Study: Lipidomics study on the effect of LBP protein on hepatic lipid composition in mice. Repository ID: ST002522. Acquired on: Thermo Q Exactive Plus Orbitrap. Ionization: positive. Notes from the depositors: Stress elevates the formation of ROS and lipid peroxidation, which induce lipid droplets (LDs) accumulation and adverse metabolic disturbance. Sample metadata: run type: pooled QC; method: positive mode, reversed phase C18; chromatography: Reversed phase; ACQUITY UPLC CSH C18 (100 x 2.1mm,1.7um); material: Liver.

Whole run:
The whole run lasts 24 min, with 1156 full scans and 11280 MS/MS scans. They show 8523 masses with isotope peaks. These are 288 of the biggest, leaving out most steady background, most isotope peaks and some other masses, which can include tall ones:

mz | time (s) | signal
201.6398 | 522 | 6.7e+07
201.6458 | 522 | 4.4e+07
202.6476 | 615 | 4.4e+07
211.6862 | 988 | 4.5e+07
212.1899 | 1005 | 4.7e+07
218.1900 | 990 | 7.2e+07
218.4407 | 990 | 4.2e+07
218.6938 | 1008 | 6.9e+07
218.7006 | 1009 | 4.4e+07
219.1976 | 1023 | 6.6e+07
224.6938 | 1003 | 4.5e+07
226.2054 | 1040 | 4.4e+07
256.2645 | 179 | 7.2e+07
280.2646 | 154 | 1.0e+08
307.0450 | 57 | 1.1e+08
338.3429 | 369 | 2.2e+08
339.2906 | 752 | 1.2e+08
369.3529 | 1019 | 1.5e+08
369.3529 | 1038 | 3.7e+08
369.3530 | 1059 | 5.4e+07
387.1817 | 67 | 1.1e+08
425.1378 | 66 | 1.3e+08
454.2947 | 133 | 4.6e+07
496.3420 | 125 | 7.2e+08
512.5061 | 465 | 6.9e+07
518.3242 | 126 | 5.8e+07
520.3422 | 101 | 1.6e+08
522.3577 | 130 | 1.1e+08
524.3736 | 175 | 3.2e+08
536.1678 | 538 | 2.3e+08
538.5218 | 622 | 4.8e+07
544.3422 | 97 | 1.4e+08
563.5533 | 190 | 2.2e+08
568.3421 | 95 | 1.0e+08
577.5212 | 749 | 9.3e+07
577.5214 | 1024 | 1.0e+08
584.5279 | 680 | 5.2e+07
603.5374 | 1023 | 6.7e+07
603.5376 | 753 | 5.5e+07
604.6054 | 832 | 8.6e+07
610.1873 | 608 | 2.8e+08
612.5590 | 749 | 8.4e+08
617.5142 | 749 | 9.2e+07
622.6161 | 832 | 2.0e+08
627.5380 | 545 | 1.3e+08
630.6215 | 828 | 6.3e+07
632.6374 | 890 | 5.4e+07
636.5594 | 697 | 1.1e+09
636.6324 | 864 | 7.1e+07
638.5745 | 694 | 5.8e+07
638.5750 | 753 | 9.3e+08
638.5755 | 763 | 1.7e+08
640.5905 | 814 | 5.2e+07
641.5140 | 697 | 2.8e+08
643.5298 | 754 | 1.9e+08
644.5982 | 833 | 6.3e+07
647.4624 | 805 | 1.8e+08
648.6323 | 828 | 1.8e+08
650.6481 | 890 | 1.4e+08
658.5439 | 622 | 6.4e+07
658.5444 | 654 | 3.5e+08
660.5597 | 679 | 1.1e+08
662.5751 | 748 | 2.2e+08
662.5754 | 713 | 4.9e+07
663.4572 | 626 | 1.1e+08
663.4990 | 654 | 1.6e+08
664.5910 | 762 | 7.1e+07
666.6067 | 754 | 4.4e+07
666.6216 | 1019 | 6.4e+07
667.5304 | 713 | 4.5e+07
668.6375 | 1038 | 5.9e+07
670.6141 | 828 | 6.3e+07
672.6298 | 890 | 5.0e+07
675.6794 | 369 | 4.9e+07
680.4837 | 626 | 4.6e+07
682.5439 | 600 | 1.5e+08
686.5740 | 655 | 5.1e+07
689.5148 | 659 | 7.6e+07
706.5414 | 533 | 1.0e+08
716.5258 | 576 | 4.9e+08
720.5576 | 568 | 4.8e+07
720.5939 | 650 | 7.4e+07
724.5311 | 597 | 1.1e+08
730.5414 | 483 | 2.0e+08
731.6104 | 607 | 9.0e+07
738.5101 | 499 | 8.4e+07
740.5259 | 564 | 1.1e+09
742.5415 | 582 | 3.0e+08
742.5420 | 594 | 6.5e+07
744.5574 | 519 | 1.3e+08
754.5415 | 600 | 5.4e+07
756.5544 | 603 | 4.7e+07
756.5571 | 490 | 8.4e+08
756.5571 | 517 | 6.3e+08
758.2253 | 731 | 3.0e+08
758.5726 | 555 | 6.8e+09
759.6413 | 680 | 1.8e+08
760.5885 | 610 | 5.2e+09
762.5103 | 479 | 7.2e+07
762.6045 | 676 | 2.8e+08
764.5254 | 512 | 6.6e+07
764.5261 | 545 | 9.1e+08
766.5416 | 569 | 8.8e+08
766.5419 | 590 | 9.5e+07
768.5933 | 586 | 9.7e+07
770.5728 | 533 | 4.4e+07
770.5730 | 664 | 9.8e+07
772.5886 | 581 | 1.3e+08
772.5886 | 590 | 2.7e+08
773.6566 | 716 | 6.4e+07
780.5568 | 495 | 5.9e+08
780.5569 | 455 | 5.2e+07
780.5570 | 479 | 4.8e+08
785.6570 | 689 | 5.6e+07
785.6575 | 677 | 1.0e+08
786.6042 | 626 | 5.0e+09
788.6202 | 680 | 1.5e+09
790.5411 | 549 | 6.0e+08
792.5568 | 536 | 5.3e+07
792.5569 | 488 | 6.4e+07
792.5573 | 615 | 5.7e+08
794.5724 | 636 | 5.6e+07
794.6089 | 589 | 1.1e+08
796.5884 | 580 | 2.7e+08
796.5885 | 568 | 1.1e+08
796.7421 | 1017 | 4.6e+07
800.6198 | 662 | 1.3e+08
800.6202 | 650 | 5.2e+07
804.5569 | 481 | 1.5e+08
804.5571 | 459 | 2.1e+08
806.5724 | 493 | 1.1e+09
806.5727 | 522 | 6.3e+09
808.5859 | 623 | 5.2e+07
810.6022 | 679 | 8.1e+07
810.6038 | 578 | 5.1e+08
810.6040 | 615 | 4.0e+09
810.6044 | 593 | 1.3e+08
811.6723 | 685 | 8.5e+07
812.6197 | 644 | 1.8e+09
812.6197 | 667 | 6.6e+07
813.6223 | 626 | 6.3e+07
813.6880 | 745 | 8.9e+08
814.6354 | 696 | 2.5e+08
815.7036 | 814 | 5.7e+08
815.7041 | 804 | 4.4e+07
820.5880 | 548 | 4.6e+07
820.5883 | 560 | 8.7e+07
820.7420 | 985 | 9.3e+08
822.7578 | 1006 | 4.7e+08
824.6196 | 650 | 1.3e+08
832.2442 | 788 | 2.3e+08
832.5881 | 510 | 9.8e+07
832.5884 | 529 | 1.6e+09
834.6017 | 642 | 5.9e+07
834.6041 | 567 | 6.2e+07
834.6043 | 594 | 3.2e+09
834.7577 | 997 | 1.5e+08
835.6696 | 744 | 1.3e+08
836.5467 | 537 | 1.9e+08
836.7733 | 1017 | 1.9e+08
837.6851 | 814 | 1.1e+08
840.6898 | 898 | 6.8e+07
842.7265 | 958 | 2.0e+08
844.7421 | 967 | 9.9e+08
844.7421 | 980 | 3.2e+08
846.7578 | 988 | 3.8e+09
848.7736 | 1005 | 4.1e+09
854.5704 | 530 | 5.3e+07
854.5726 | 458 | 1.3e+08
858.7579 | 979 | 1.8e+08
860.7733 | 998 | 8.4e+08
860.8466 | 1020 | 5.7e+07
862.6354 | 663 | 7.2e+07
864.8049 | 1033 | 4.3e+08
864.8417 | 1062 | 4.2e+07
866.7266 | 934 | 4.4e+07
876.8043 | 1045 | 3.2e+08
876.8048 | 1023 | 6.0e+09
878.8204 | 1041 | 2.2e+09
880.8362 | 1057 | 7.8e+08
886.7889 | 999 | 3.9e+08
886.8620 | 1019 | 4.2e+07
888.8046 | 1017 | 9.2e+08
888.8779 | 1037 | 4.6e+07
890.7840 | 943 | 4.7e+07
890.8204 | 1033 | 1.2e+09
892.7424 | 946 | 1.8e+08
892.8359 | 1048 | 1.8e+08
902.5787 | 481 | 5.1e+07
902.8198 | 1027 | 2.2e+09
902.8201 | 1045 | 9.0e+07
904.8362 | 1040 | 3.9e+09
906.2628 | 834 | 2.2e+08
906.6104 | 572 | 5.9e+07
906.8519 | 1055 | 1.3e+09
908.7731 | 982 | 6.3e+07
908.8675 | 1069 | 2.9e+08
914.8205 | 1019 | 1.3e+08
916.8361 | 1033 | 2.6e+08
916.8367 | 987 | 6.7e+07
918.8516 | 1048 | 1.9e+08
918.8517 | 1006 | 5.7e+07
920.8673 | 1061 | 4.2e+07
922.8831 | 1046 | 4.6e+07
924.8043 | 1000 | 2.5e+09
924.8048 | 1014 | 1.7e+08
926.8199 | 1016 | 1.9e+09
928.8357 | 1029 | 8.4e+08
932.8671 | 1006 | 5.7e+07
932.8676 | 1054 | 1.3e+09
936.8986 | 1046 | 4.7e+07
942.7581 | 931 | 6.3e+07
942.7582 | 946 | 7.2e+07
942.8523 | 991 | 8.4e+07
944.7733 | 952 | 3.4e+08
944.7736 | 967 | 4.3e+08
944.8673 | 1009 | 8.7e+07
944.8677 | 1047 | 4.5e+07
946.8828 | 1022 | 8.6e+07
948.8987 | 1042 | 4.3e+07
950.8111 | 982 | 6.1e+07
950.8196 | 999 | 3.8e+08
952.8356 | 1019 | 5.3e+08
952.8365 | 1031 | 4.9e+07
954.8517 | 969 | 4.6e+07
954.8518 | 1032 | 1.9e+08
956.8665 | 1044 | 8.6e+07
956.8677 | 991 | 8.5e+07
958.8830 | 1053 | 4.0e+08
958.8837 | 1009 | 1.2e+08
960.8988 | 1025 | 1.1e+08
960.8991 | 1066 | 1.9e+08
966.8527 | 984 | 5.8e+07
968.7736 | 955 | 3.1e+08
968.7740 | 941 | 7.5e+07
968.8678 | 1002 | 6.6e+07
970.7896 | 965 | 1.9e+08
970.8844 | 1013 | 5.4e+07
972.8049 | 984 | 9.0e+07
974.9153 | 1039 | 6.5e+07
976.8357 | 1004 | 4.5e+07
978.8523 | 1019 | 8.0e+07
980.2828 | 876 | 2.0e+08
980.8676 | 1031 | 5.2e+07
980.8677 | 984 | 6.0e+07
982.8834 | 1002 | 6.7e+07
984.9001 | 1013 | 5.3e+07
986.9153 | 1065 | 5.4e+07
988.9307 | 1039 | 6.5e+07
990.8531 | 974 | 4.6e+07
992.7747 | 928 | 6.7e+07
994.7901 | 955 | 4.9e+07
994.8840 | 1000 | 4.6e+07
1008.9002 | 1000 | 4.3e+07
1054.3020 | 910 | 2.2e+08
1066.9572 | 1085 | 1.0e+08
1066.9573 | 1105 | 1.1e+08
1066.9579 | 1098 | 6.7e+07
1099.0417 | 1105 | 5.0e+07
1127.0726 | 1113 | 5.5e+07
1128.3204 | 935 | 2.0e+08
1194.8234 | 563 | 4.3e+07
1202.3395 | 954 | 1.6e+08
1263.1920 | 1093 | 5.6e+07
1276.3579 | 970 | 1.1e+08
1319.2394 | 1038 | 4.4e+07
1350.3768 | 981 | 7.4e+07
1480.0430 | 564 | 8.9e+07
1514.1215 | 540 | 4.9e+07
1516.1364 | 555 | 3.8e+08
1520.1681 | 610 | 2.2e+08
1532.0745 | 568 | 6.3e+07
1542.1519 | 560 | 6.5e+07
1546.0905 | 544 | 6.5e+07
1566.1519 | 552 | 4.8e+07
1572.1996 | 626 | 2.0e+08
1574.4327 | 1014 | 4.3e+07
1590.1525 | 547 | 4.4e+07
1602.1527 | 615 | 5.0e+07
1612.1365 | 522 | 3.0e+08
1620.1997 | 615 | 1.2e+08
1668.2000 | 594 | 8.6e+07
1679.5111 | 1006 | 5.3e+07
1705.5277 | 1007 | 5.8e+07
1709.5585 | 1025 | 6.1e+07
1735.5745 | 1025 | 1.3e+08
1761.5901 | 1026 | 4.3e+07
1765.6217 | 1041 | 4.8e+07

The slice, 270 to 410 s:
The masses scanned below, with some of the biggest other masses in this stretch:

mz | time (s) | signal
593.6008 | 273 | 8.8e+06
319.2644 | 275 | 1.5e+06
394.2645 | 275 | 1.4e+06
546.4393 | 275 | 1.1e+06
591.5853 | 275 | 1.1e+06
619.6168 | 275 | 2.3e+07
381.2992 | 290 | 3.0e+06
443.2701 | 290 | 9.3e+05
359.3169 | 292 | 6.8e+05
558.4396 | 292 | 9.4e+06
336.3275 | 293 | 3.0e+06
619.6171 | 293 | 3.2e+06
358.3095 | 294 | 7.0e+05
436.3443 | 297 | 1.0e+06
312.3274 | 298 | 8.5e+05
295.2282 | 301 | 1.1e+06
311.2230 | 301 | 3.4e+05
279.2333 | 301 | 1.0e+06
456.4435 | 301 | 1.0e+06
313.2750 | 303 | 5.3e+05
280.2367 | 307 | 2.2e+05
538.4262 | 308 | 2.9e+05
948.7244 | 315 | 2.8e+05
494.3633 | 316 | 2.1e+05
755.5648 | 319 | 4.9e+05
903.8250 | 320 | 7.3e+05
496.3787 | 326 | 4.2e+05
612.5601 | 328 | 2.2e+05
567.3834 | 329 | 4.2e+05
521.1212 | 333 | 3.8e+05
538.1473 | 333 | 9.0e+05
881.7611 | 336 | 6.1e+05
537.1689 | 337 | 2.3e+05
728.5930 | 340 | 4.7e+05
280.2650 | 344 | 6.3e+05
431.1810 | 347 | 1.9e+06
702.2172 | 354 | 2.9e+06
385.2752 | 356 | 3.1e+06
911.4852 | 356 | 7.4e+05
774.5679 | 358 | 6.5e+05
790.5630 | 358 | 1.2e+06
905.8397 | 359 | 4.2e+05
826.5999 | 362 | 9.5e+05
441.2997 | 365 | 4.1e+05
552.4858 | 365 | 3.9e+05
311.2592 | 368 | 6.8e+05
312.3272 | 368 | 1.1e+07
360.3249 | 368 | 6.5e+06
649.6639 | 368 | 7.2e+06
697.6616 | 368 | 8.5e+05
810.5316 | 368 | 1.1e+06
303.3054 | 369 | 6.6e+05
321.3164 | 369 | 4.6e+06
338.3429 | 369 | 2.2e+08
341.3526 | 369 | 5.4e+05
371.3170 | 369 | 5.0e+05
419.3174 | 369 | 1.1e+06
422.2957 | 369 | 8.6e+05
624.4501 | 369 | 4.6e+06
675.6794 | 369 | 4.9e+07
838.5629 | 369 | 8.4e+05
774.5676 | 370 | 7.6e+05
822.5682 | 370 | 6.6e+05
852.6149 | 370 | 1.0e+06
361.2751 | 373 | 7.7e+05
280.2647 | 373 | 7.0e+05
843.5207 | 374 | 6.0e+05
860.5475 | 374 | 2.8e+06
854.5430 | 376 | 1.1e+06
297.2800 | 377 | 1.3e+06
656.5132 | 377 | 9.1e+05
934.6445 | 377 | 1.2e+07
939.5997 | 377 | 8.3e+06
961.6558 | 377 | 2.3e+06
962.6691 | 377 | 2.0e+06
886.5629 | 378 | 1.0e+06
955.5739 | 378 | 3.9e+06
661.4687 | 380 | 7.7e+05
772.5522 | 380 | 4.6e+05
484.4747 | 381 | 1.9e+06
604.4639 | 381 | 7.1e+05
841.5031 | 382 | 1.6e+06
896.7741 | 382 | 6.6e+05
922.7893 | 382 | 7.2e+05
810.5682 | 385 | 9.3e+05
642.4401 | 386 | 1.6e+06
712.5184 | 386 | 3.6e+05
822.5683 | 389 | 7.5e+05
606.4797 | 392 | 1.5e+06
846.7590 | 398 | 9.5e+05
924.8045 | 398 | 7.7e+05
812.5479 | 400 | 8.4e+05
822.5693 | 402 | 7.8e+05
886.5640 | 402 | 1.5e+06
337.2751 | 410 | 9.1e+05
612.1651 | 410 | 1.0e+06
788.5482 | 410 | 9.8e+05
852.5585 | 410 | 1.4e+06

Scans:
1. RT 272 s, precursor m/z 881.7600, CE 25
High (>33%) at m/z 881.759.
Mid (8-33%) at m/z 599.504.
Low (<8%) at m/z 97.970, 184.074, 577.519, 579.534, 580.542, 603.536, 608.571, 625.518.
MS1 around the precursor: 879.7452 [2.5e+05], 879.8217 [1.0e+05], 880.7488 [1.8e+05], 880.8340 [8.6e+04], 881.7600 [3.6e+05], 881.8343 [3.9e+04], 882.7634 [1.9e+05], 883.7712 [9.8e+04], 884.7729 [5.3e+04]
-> Tentative composition C55H102NaO6+.
Fragment ions:
  881.759 C55H102NaO6+ precursor
  603.536 C37H72NaO4+
  599.504 C37H68NaO4+
  577.519 C35H70NaO4+

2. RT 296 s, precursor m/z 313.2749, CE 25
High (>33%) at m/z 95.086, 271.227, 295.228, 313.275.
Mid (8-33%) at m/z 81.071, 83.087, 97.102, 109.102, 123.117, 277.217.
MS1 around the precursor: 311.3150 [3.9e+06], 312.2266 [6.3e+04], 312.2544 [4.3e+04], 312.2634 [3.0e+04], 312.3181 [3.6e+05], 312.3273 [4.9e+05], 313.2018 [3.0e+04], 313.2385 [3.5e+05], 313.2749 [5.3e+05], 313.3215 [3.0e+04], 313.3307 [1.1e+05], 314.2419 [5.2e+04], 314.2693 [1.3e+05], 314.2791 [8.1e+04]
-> Composition C19H37O3+; not identified further. May be an in-source fragment. Confidence 0.99. The spectrum may be mixed.
Fragment ions:
  313.275 C19H37O3+ precursor
  123.117 C9H15+
  109.102 C8H13+
  97.102 C7H13+
  95.086 C7H11+
  83.087 C6H11+
  81.071 C6H9+

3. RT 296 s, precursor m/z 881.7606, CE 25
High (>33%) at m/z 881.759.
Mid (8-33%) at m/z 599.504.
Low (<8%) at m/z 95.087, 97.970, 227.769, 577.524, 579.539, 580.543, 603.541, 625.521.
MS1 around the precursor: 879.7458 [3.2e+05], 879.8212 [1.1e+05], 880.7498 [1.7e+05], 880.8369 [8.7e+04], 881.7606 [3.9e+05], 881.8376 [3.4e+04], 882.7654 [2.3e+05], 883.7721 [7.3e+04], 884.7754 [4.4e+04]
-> Small ions: 95.087 C7H11+.

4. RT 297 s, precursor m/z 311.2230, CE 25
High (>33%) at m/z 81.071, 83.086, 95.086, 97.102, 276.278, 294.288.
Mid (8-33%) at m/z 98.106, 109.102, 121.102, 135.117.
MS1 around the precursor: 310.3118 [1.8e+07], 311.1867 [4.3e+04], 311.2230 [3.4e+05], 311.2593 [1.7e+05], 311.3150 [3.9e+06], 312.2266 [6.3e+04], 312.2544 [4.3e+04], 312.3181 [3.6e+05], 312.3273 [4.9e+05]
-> Composition C18H31O4+; not identified further. This scan alone may not settle the call. The spectrum may be mixed.

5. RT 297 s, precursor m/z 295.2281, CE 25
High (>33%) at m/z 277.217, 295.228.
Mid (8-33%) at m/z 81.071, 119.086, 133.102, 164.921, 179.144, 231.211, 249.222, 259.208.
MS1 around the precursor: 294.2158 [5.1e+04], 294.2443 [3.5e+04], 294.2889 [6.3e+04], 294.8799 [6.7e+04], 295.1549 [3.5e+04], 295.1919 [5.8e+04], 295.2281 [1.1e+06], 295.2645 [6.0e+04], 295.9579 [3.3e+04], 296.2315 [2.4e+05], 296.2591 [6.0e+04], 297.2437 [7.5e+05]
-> Composition C18H31O3+; not identified further.

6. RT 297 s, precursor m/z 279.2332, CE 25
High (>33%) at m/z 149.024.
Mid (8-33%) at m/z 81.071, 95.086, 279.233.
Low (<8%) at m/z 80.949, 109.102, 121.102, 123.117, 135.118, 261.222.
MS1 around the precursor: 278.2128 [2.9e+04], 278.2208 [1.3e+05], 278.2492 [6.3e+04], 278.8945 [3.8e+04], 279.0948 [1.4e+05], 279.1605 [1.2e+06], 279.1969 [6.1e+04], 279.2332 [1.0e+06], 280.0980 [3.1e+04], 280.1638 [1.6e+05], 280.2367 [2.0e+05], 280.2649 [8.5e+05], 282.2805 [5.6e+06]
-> Composition C18H31O2+; not identified further. Much of the strong signal is not assigned to this ion. The spectrum may be mixed.

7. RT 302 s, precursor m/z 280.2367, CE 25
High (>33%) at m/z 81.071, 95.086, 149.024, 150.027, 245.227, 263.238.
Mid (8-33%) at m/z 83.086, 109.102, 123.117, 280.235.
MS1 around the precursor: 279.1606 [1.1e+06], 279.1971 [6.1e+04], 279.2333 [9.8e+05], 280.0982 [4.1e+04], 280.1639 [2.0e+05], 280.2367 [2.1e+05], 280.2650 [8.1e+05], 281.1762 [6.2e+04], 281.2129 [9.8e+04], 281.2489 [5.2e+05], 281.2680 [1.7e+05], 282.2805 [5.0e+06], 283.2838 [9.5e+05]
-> Composition C18H31O2+; not identified further. Confidence 0.95. Likely class: Fatty Acyls. What was isolated is the M+1 isotope of that ion. The spectrum may be mixed.

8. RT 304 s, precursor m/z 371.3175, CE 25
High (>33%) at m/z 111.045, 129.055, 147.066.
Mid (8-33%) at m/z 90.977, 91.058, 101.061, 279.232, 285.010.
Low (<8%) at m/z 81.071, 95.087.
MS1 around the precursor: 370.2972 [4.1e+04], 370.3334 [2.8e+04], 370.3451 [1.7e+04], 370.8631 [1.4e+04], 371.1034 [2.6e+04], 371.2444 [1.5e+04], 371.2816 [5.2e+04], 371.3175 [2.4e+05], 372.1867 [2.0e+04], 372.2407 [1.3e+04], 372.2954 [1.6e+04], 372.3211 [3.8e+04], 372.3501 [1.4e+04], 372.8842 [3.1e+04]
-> Likely Di(2-ethylhexyl) adipate, CCCCC(CC)COC(=O)CCCCC(=O)OCC(CC)CCCC (C22H42O4, [M+H]+). Confidence 0.74. Likely class: Fatty Acyls.
Structure candidates for C22H42O4 [M+H]+, most likely first:
  74% Di(2-ethylhexyl) adipate, CCCCC(CC)COC(=O)CCCCC(=O)OCC(CC)CCCC
  7% Dioctyl adipate, CCCCCCCCOC(=O)CCCCC(=O)OCCCCCCCC
  19% none of these
Fragment ions:
  147.066 C6H11O4+
  129.055 C6H9O3+
  111.045 C6H7O2+
  101.061 C5H9O2+
  95.087 C7H11+
  81.071 C6H9+

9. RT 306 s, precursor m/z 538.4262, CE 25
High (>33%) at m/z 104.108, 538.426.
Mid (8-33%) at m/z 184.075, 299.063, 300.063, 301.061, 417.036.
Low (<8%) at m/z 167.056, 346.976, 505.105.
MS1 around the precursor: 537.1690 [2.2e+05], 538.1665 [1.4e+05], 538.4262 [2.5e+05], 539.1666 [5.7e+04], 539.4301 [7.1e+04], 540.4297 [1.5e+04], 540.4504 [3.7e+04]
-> Small ions: 104.108 C5H14NO+. Commonly read as 104.108 (choline), though other structures fit. Candidate ion formulas, none certain: C28H61NO6P+ 0.37. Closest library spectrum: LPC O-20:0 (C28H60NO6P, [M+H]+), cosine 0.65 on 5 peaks; too weak to name it.

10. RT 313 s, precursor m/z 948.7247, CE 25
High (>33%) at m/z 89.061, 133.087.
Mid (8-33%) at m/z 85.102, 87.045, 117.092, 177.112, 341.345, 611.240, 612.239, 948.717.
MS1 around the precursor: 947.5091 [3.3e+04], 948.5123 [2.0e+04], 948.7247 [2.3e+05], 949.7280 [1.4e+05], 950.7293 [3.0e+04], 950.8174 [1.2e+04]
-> C48H102NO16+; most likely C48H98O16 as [M+NH4]+. No structure assigned. Confidence 0.87.
Structure candidates for C48H98O16 [M+NH4]+, most likely first:
  48% CCCCCCCCCCCCCCCCCCOCCOCCOCCOCCOCCOCCOCCOCCOCCOCCOCCOCCOCCOCCOCCO
  52% none of these
Fragment ions:
  948.717 C48H102NO16+ precursor
  341.345 C22H45O2+
  133.087 C6H13O3+
  117.092 C6H13O2+
  89.061 C4H9O2+
  87.045 C4H7O2+
  85.102 C6H13+

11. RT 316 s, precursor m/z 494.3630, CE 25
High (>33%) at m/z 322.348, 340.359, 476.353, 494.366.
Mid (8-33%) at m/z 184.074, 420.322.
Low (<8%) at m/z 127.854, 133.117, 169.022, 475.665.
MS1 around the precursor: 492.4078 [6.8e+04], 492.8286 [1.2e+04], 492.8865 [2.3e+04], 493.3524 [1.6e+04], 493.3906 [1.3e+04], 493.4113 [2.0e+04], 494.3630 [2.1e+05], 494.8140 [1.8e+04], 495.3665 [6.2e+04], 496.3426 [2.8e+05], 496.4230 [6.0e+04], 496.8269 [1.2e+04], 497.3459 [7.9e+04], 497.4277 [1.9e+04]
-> Composition C25H53NO6P+; not identified further.

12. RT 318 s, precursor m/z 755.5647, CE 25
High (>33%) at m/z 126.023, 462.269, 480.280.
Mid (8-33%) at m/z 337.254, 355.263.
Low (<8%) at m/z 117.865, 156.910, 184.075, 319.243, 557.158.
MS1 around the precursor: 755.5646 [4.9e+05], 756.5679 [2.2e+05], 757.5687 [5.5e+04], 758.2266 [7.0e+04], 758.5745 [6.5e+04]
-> Candidate ion formulas, none certain: C42H81N2O5P2+ 0.13.

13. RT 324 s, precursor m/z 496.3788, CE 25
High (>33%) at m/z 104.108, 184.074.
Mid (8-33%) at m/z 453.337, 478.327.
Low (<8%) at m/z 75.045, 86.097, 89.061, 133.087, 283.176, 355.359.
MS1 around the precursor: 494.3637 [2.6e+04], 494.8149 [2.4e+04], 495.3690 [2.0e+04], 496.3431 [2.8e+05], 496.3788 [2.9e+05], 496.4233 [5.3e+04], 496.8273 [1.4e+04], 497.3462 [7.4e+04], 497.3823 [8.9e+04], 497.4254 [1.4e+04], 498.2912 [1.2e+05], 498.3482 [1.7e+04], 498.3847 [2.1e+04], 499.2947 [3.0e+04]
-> C25H55NO6P+; most likely C25H54NO6P as [M+H]+. No structure assigned. Confidence 0.92. Likely class: Glycerophospholipids. This scan alone may not settle the call. The spectrum may be mixed.
Fragment ions:
  453.337 C23H50O6P+
  184.074 C5H15NO4P+
  104.108 C5H14NO+
  86.097 C5H12N+
  75.045 C3H7O2+

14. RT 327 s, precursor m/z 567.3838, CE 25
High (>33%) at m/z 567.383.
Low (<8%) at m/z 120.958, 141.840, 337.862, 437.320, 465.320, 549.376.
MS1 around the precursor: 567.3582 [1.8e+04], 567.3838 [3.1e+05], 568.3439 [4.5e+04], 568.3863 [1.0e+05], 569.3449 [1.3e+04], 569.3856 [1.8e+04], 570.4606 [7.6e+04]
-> C29H56N2NaO5S+; most likely C29H56N2O5S as [M+Na]+. No structure assigned. This ion alone may not settle the call. Confidence 0.84.
Fragment ions:
  567.383 C29H56N2NaO5S+ precursor
  549.376 C29H54N2NaO4S+
  465.320 C26H45N2O3S+
  437.320 C23H46N2NaO2S+

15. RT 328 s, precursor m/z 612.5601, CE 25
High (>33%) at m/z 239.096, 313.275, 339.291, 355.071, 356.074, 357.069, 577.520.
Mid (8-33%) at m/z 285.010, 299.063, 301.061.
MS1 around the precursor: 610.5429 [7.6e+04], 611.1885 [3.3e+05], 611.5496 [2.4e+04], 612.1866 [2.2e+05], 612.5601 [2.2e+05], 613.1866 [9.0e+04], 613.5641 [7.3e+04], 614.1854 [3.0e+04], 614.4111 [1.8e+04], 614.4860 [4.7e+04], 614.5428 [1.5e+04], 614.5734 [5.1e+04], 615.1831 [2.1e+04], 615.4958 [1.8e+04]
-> Composition C37H74NO5+; not identified further. Much of the strong signal is not assigned to this ion. The spectrum may be mixed.

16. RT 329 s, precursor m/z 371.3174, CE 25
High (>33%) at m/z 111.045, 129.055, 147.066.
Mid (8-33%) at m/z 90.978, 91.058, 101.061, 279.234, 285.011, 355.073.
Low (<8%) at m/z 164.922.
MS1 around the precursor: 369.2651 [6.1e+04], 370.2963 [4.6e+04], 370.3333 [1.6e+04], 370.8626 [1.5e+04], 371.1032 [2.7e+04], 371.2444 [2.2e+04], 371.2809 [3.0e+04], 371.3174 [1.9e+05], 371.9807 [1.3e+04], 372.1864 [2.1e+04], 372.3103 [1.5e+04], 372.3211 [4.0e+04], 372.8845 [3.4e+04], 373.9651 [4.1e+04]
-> Likely Di(2-ethylhexyl) adipate, CCCCC(CC)COC(=O)CCCCC(=O)OCC(CC)CCCC (C22H42O4, [M+H]+). Confidence 0.74. Likely class: Fatty Acyls.
Structure candidates for C22H42O4 [M+H]+, most likely first:
  74% Di(2-ethylhexyl) adipate, CCCCC(CC)COC(=O)CCCCC(=O)OCC(CC)CCCC
  7% Dioctyl adipate, CCCCCCCCOC(=O)CCCCC(=O)OCCCCCCCC
  19% none of these
Fragment ions:
  147.066 C6H11O4+
  129.055 C6H9O3+
  111.045 C6H7O2+
  101.061 C5H9O2+

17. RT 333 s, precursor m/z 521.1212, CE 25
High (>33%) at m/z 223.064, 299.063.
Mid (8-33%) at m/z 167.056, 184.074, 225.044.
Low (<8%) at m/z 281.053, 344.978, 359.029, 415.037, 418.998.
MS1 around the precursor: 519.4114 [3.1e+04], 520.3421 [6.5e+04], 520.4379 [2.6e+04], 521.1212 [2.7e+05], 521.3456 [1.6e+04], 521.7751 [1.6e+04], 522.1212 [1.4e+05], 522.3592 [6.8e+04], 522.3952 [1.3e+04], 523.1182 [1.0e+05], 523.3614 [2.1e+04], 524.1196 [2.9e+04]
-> Likely siloxane background ion. Confidence 0.95.

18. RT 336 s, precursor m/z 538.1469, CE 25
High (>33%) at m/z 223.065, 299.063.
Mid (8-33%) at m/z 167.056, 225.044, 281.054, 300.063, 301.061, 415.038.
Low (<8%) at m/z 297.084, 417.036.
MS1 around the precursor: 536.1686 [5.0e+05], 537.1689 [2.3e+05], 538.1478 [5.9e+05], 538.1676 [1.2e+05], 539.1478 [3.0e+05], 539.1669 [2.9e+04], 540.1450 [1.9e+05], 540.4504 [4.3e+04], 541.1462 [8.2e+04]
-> Likely siloxane background ion. Confidence 0.95.

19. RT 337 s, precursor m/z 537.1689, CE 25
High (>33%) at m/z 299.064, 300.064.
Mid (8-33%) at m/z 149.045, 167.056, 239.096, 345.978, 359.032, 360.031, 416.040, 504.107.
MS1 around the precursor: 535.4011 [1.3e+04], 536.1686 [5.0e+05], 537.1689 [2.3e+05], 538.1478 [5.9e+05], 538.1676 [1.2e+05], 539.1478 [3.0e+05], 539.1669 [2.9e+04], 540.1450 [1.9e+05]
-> Likely siloxane background ion. Confidence 0.95.

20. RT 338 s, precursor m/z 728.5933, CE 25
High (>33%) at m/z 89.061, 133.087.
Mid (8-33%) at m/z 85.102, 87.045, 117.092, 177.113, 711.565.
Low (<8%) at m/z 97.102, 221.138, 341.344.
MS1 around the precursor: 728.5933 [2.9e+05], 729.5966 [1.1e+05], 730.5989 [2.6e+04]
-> Tentatively CCCCCCCCCCCCCCCCCCOCCOCCOCCOCCOCCOCCOCCOCCOCCOCCO or a related isomer (C38H78O11, [M+NH4]+). Confidence 0.53.
Fragment ions:
  711.565 C38H79O11+
  341.344 C22H45O2+
  117.092 C6H13O2+
  97.102 C7H13+
  87.045 C4H7O2+
  85.102 C6H13+

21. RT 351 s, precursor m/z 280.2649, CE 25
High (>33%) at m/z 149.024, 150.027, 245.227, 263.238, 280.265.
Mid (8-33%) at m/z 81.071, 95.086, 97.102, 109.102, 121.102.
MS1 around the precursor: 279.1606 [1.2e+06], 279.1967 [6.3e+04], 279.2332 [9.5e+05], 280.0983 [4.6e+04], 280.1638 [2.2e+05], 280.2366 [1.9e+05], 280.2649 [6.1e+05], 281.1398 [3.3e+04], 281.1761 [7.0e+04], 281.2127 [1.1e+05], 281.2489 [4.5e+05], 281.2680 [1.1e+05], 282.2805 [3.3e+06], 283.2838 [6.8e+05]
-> Composition C18H34NO+; not identified further.

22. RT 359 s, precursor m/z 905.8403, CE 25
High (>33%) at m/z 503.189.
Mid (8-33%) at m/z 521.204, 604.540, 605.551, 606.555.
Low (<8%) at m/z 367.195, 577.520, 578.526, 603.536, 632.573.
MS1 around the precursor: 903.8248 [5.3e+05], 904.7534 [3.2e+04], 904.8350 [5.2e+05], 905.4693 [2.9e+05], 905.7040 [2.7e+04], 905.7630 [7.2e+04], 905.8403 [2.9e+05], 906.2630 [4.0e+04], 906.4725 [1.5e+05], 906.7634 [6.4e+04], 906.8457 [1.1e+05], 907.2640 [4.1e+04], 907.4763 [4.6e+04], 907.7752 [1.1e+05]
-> Composition C57H110NO6+; not identified further. What was isolated is the M+1 isotope of that ion. The spectrum may be mixed.

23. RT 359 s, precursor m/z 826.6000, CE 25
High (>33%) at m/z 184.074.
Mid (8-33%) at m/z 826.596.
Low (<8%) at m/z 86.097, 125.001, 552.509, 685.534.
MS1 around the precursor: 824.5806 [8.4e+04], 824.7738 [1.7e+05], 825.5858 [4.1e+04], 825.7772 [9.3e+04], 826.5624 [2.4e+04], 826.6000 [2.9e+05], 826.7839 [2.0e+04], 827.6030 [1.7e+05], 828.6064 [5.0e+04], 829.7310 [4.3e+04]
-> Likely the lipid PC 38:4;O (C46H84NO9P, [M+H]+). Confidence 0.79.
Fragment ions:
  826.596 C46H85NO9P+ precursor
  184.074 C5H15NO4P+
  86.097 C5H12N+

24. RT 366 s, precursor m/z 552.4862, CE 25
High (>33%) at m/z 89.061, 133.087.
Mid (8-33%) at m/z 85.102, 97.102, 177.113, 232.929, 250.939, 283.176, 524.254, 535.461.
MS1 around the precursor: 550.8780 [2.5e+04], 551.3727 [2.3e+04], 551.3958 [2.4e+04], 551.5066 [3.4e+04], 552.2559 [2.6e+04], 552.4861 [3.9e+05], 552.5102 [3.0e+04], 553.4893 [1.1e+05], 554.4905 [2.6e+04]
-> Tentatively CCCCCCCCCCCCCCCCCCOCCOCCOCCOCCOCCOCCO or a related isomer (C30H62O7, [M+NH4]+). Confidence 0.68.
Fragment ions:
  535.461 C30H63O7+
  97.102 C7H13+
  85.102 C6H13+

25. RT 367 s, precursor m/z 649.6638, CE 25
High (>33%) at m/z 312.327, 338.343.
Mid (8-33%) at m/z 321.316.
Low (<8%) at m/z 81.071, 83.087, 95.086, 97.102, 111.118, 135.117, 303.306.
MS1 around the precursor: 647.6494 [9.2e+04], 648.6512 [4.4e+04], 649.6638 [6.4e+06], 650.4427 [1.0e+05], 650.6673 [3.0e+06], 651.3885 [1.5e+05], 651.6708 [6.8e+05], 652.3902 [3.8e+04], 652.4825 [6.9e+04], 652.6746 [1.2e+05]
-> Tentative composition C42H85N2O2+.

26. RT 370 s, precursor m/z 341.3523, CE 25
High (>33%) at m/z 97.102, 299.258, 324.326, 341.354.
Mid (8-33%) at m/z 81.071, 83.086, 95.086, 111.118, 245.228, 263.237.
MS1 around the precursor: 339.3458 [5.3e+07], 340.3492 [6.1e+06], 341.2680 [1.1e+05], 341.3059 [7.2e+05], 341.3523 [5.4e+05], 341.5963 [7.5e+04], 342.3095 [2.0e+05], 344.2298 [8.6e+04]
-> Losses from the precursor: NH3 to 324.326. Small ions: 111.118 C8H15+, 97.102 C7H13+, 95.086 C7H11+, 83.086 C6H11+, 81.071 C6H9+. The spectrum may be mixed.

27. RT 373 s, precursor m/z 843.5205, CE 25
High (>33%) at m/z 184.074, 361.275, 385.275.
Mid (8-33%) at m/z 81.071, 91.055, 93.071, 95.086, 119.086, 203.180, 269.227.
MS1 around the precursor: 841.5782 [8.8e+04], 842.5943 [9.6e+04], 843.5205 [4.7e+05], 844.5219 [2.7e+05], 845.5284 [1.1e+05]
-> Small ions: 119.086 C9H11+, 95.086 C7H11+, 93.071 C7H9+, 91.055 C7H7+, 81.071 C6H9+. Commonly read as 91.055 (benzyl or tropylium), though other structures fit.

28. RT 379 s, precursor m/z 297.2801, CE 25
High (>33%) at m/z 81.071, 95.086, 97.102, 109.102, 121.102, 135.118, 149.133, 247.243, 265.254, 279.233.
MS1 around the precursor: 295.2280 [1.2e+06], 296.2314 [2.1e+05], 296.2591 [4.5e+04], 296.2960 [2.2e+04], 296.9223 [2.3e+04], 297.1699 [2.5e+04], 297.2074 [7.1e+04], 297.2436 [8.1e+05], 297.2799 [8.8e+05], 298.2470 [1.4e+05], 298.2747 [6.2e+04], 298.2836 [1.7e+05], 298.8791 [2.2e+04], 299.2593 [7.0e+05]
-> Composition C19H37O2+; not identified further. Confidence 1.00. The spectrum may be mixed.
Fragment ions:
  265.254 C18H33O+
  247.243 C18H31+
  149.133 C11H17+
  135.118 C10H15+
  109.102 C8H13+
  97.102 C7H13+
  95.086 C7H11+
  81.071 C6H9+

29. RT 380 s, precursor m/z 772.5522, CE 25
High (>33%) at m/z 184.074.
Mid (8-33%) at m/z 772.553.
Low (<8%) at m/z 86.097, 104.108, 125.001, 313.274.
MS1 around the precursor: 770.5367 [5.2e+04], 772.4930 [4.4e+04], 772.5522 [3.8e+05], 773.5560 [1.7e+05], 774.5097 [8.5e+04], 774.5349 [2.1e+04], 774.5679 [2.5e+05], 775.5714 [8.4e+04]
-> Likely the lipid PC 34:3;O (C42H78NO9P, [M+H]+). Confidence 0.87.
Fragment ions:
  772.553 C42H79NO9P+ precursor
  184.074 C5H15NO4P+

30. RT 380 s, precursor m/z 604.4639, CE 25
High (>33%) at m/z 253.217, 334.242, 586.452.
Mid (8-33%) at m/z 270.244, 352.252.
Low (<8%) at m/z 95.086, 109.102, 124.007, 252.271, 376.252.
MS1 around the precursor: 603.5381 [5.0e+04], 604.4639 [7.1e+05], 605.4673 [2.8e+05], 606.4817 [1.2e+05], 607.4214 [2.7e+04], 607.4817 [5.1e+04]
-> C33H66NO6S+; most likely C33H65NO6S as [M+H]+. No structure assigned.

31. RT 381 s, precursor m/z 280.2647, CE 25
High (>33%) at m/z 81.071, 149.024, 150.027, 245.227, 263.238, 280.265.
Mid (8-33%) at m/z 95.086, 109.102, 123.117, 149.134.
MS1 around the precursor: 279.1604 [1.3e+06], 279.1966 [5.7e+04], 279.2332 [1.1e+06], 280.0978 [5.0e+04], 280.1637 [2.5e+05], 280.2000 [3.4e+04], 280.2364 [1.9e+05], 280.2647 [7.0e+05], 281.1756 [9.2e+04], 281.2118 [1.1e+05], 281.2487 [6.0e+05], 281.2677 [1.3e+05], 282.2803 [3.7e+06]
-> Composition C18H34NO+; not identified further.

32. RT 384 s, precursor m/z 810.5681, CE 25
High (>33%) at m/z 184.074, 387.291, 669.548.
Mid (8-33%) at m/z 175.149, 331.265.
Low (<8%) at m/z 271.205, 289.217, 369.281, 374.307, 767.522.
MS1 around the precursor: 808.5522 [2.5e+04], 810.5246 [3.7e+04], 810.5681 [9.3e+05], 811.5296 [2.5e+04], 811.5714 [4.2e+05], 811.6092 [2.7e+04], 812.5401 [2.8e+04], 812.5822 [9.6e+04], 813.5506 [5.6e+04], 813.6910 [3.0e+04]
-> Tentative composition C45H81NO9P+.

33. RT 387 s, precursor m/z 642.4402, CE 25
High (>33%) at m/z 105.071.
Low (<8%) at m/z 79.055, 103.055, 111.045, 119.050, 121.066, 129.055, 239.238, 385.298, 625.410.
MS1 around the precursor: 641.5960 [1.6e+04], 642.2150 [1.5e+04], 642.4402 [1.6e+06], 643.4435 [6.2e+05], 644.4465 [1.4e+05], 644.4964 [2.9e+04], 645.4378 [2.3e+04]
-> Tentative composition C38H60NO7+. Confidence 0.63.
Structure candidates for C38H56O7 [M+NH4]+, most likely first:
  16% CCCCCCCCCCCCCCCC(=O)OCC(O)C1OC(c2ccc(C)cc2)OC2COC(c3ccc(C)cc3)OC21 (in silico)
  84% none of these
Fragment ions:
  385.298 C22H41O5+
  129.055 C6H9O3+
  105.071 C8H9+

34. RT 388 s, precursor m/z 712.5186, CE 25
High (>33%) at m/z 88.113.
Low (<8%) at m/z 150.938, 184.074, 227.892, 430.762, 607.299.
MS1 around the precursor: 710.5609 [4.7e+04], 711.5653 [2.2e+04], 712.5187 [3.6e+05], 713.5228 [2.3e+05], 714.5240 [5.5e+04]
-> Small ions: 88.113 C5H14N+. Candidate ion formulas, none certain: C43H70NO7+ 0.52. The first would be C43H69NO7 as [M+H]+.

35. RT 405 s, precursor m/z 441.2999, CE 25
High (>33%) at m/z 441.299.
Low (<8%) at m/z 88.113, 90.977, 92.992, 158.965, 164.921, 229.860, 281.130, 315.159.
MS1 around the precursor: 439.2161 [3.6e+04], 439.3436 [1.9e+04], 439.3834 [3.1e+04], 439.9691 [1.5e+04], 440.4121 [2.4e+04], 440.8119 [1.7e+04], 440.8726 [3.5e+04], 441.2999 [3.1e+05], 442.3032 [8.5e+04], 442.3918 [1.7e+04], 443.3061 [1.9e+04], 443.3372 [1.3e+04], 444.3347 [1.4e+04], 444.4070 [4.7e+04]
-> Composition C26H42NaO4+; not identified further. This scan alone may not settle the call.

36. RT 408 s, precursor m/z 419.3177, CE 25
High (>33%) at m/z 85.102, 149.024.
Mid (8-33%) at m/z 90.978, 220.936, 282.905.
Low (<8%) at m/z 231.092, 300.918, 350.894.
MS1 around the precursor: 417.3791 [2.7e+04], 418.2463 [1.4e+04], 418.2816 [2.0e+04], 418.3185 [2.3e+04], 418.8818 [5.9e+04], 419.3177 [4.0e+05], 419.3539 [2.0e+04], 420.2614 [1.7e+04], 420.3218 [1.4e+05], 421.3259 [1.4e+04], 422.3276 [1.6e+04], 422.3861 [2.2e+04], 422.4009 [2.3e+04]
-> [M+H]+ of C26H42O4; probably Diisononyl phthalate, CC(C)CCCCCCOC(=O)c1ccccc1C(=O)OCCCCCCC(C)C or a near isomer. Confidence 0.84. Likely class: Benzene and substituted derivatives.
Structure candidates for C26H42O4 [M+H]+, most likely first:
  39% Diisononyl phthalate, CC(C)CCCCCCOC(=O)c1ccccc1C(=O)OCCCCCCC(C)C
  4% Bis(3,5,5-trimethylhexyl) phthalate, CC(CCOC(=O)c1ccccc1C(=O)OCCC(C)CC(C)(C)C)CC(C)(C)C
  57% none of these
Fragment ions:
  149.024 C8H5O3+
  85.102 C6H13+

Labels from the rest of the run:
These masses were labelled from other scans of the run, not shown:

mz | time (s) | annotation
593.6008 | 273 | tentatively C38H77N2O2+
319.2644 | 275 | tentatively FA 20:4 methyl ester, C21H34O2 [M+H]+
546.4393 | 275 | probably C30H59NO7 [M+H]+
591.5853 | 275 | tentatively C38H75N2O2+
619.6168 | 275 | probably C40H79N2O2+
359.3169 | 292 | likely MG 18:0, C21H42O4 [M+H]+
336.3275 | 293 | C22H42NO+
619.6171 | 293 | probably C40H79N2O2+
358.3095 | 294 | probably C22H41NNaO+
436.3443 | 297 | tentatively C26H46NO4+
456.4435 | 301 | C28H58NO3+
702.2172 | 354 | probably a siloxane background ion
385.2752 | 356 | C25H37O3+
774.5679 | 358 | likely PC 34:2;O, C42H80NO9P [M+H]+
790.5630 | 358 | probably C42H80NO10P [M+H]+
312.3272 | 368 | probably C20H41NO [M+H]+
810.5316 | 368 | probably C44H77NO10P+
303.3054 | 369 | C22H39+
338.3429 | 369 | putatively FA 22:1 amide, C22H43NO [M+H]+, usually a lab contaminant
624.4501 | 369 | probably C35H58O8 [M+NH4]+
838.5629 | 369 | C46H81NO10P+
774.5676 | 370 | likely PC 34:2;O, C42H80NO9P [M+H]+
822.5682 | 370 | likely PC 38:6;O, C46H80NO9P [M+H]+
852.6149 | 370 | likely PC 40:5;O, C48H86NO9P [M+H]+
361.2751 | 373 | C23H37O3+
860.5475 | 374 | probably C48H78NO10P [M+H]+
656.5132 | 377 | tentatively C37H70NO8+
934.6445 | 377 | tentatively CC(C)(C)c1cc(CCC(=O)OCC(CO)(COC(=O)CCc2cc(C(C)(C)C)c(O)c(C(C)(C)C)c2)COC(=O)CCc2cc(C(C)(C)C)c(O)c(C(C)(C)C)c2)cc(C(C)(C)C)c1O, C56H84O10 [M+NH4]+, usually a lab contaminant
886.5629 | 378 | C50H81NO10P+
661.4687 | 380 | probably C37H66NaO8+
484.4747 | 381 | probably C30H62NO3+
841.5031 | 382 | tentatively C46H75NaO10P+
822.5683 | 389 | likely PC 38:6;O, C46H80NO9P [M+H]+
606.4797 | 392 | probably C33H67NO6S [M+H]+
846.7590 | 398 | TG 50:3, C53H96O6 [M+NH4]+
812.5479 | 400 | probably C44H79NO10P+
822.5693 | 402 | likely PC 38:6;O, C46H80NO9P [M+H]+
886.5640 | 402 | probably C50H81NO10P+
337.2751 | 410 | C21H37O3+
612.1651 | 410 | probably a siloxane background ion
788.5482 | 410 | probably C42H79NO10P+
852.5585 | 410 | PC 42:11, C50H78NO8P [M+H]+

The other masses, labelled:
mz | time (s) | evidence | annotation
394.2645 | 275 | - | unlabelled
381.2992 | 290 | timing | probably [M+Na]+ of the molecule that gives 359.3169 (likely MG 18:0)
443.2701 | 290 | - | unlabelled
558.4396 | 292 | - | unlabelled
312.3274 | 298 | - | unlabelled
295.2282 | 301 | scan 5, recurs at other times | probably C18H31O3+ (perhaps background, or a peak's tail)
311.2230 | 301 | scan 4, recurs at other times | probably C18H31O4+ (the spectrum may be mixed) (perhaps background, or a peak's tail)
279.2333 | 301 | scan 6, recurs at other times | probably C18H31O2+ (the spectrum may be mixed) (perhaps background, or a peak's tail)
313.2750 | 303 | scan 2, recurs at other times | C19H37O3+ (the spectrum may be mixed) (perhaps background, or a peak's tail)
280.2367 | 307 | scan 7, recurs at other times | perhaps an isotope peak of C18H31O2+ (perhaps background, or a peak's tail)
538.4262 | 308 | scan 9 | unlabelled
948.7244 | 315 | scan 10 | probably C48H98O16 [M+NH4]+
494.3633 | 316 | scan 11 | probably C25H53NO6P+
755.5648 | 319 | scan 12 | unlabelled
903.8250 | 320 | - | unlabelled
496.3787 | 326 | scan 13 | probably C25H54NO6P [M+H]+ (the spectrum may be mixed)
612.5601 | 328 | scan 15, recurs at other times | probably C37H74NO5+ (the spectrum may be mixed) (perhaps background, or a peak's tail)
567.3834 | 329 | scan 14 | probably C29H56N2O5S [M+Na]+
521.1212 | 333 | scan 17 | probably a siloxane background ion
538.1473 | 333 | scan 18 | probably a siloxane background ion
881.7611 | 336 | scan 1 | tentatively C55H102NaO6+
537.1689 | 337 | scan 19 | probably a siloxane background ion
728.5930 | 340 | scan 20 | tentatively CCCCCCCCCCCCCCCCCCOCCOCCOCCOCCOCCOCCOCCOCCOCCOCCO or an isomer, C38H78O11 [M+NH4]+, usually a lab contaminant
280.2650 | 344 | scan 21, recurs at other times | probably C18H34NO+ (perhaps background, or a peak's tail)
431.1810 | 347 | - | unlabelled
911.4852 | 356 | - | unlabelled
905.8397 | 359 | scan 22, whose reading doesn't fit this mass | unlabelled
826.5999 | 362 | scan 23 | likely PC 38:4;O, C46H84NO9P [M+H]+
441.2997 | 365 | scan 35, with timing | probably [M+Na]+ of the molecule that gives 419.3174 (likely Diisononyl phthalate or an isomer), usually a lab contaminant
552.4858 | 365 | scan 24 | tentatively CCCCCCCCCCCCCCCCCCOCCOCCOCCOCCOCCOCCO or an isomer, C30H62O7 [M+NH4]+, usually a lab contaminant
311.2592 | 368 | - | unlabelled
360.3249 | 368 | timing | probably [M+Na]+ of the molecule that gives 338.3429 (putatively FA 22:1 amide), usually a lab contaminant
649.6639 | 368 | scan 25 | tentatively C42H85N2O2+
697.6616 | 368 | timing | probably [2M+Na]+ of the molecule that gives 338.3429 (putatively FA 22:1 amide), usually a lab contaminant
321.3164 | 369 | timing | probably [M+H-NH3]+ of the molecule that gives 338.3429 (putatively FA 22:1 amide), usually a lab contaminant
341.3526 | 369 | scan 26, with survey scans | probably an isotope peak of 338.3429
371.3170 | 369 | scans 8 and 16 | likely Di(2-ethylhexyl) adipate, C22H42O4 [M+H]+, usually a lab contaminant
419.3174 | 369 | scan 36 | likely Diisononyl phthalate or an isomer, C26H42O4 [M+H]+, usually a lab contaminant
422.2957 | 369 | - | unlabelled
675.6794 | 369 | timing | probably [2M+H]+ of the molecule that gives 338.3429 (putatively FA 22:1 amide), usually a lab contaminant
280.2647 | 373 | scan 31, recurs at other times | probably C18H34NO+ (perhaps background, or a peak's tail)
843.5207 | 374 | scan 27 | unlabelled
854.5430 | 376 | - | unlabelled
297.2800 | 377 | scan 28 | C19H37O2+ (the spectrum may be mixed)
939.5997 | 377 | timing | probably [M+Na]+ of the molecule that gives 934.6445 (C56H84O10), usually a lab contaminant
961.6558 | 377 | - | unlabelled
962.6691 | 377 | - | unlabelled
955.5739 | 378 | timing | probably [M+K]+ of the molecule that gives 934.6445 (C56H84O10), usually a lab contaminant
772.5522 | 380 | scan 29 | likely PC 34:3;O, C42H78NO9P [M+H]+
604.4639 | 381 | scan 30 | probably C33H65NO6S [M+H]+
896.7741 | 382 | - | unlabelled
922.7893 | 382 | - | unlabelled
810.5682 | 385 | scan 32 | tentatively C45H81NO9P+
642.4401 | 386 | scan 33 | tentatively C38H60NO7+
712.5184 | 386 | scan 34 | unlabelled
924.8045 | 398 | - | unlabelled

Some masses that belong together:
- At 292 s, 2 masses probably come from one molecule, likely MG 18:0 (C21H42O4): 359.3169 [M+H]+ and 381.2992 [M+Na]+.
- At 369 s, 2 masses probably come from one molecule, likely Diisononyl phthalate or an isomer (C26H42O4), usually a lab contaminant: 419.3174 [M+H]+ and 441.2997 [M+Na]+.
- At 369 s, 5 masses probably come from one molecule, putatively FA 22:1 amide (C22H43NO), usually a lab contaminant: 338.3429 [M+H]+, 360.3249 [M+Na]+, 675.6794 [2M+H]+, 697.6616 [2M+Na]+ and 321.3164 [M+H-NH3]+.
- At 377 s, 3 masses probably come from one molecule, tentatively CC(C)(C)c1cc(CCC(=O)OCC(CO)(COC(=O)CCc2cc(C(C)(C)C)c(O)c(C(C)(C)C)c2)COC(=O)CCc2cc(C(C)(C)C)c(O)c(C(C)(C)C)c2)cc(C(C)(C)C)c1O (C56H84O10), usually a lab contaminant: 934.6445 [M+NH4]+, 939.5997 [M+Na]+ and 955.5739 [M+K]+.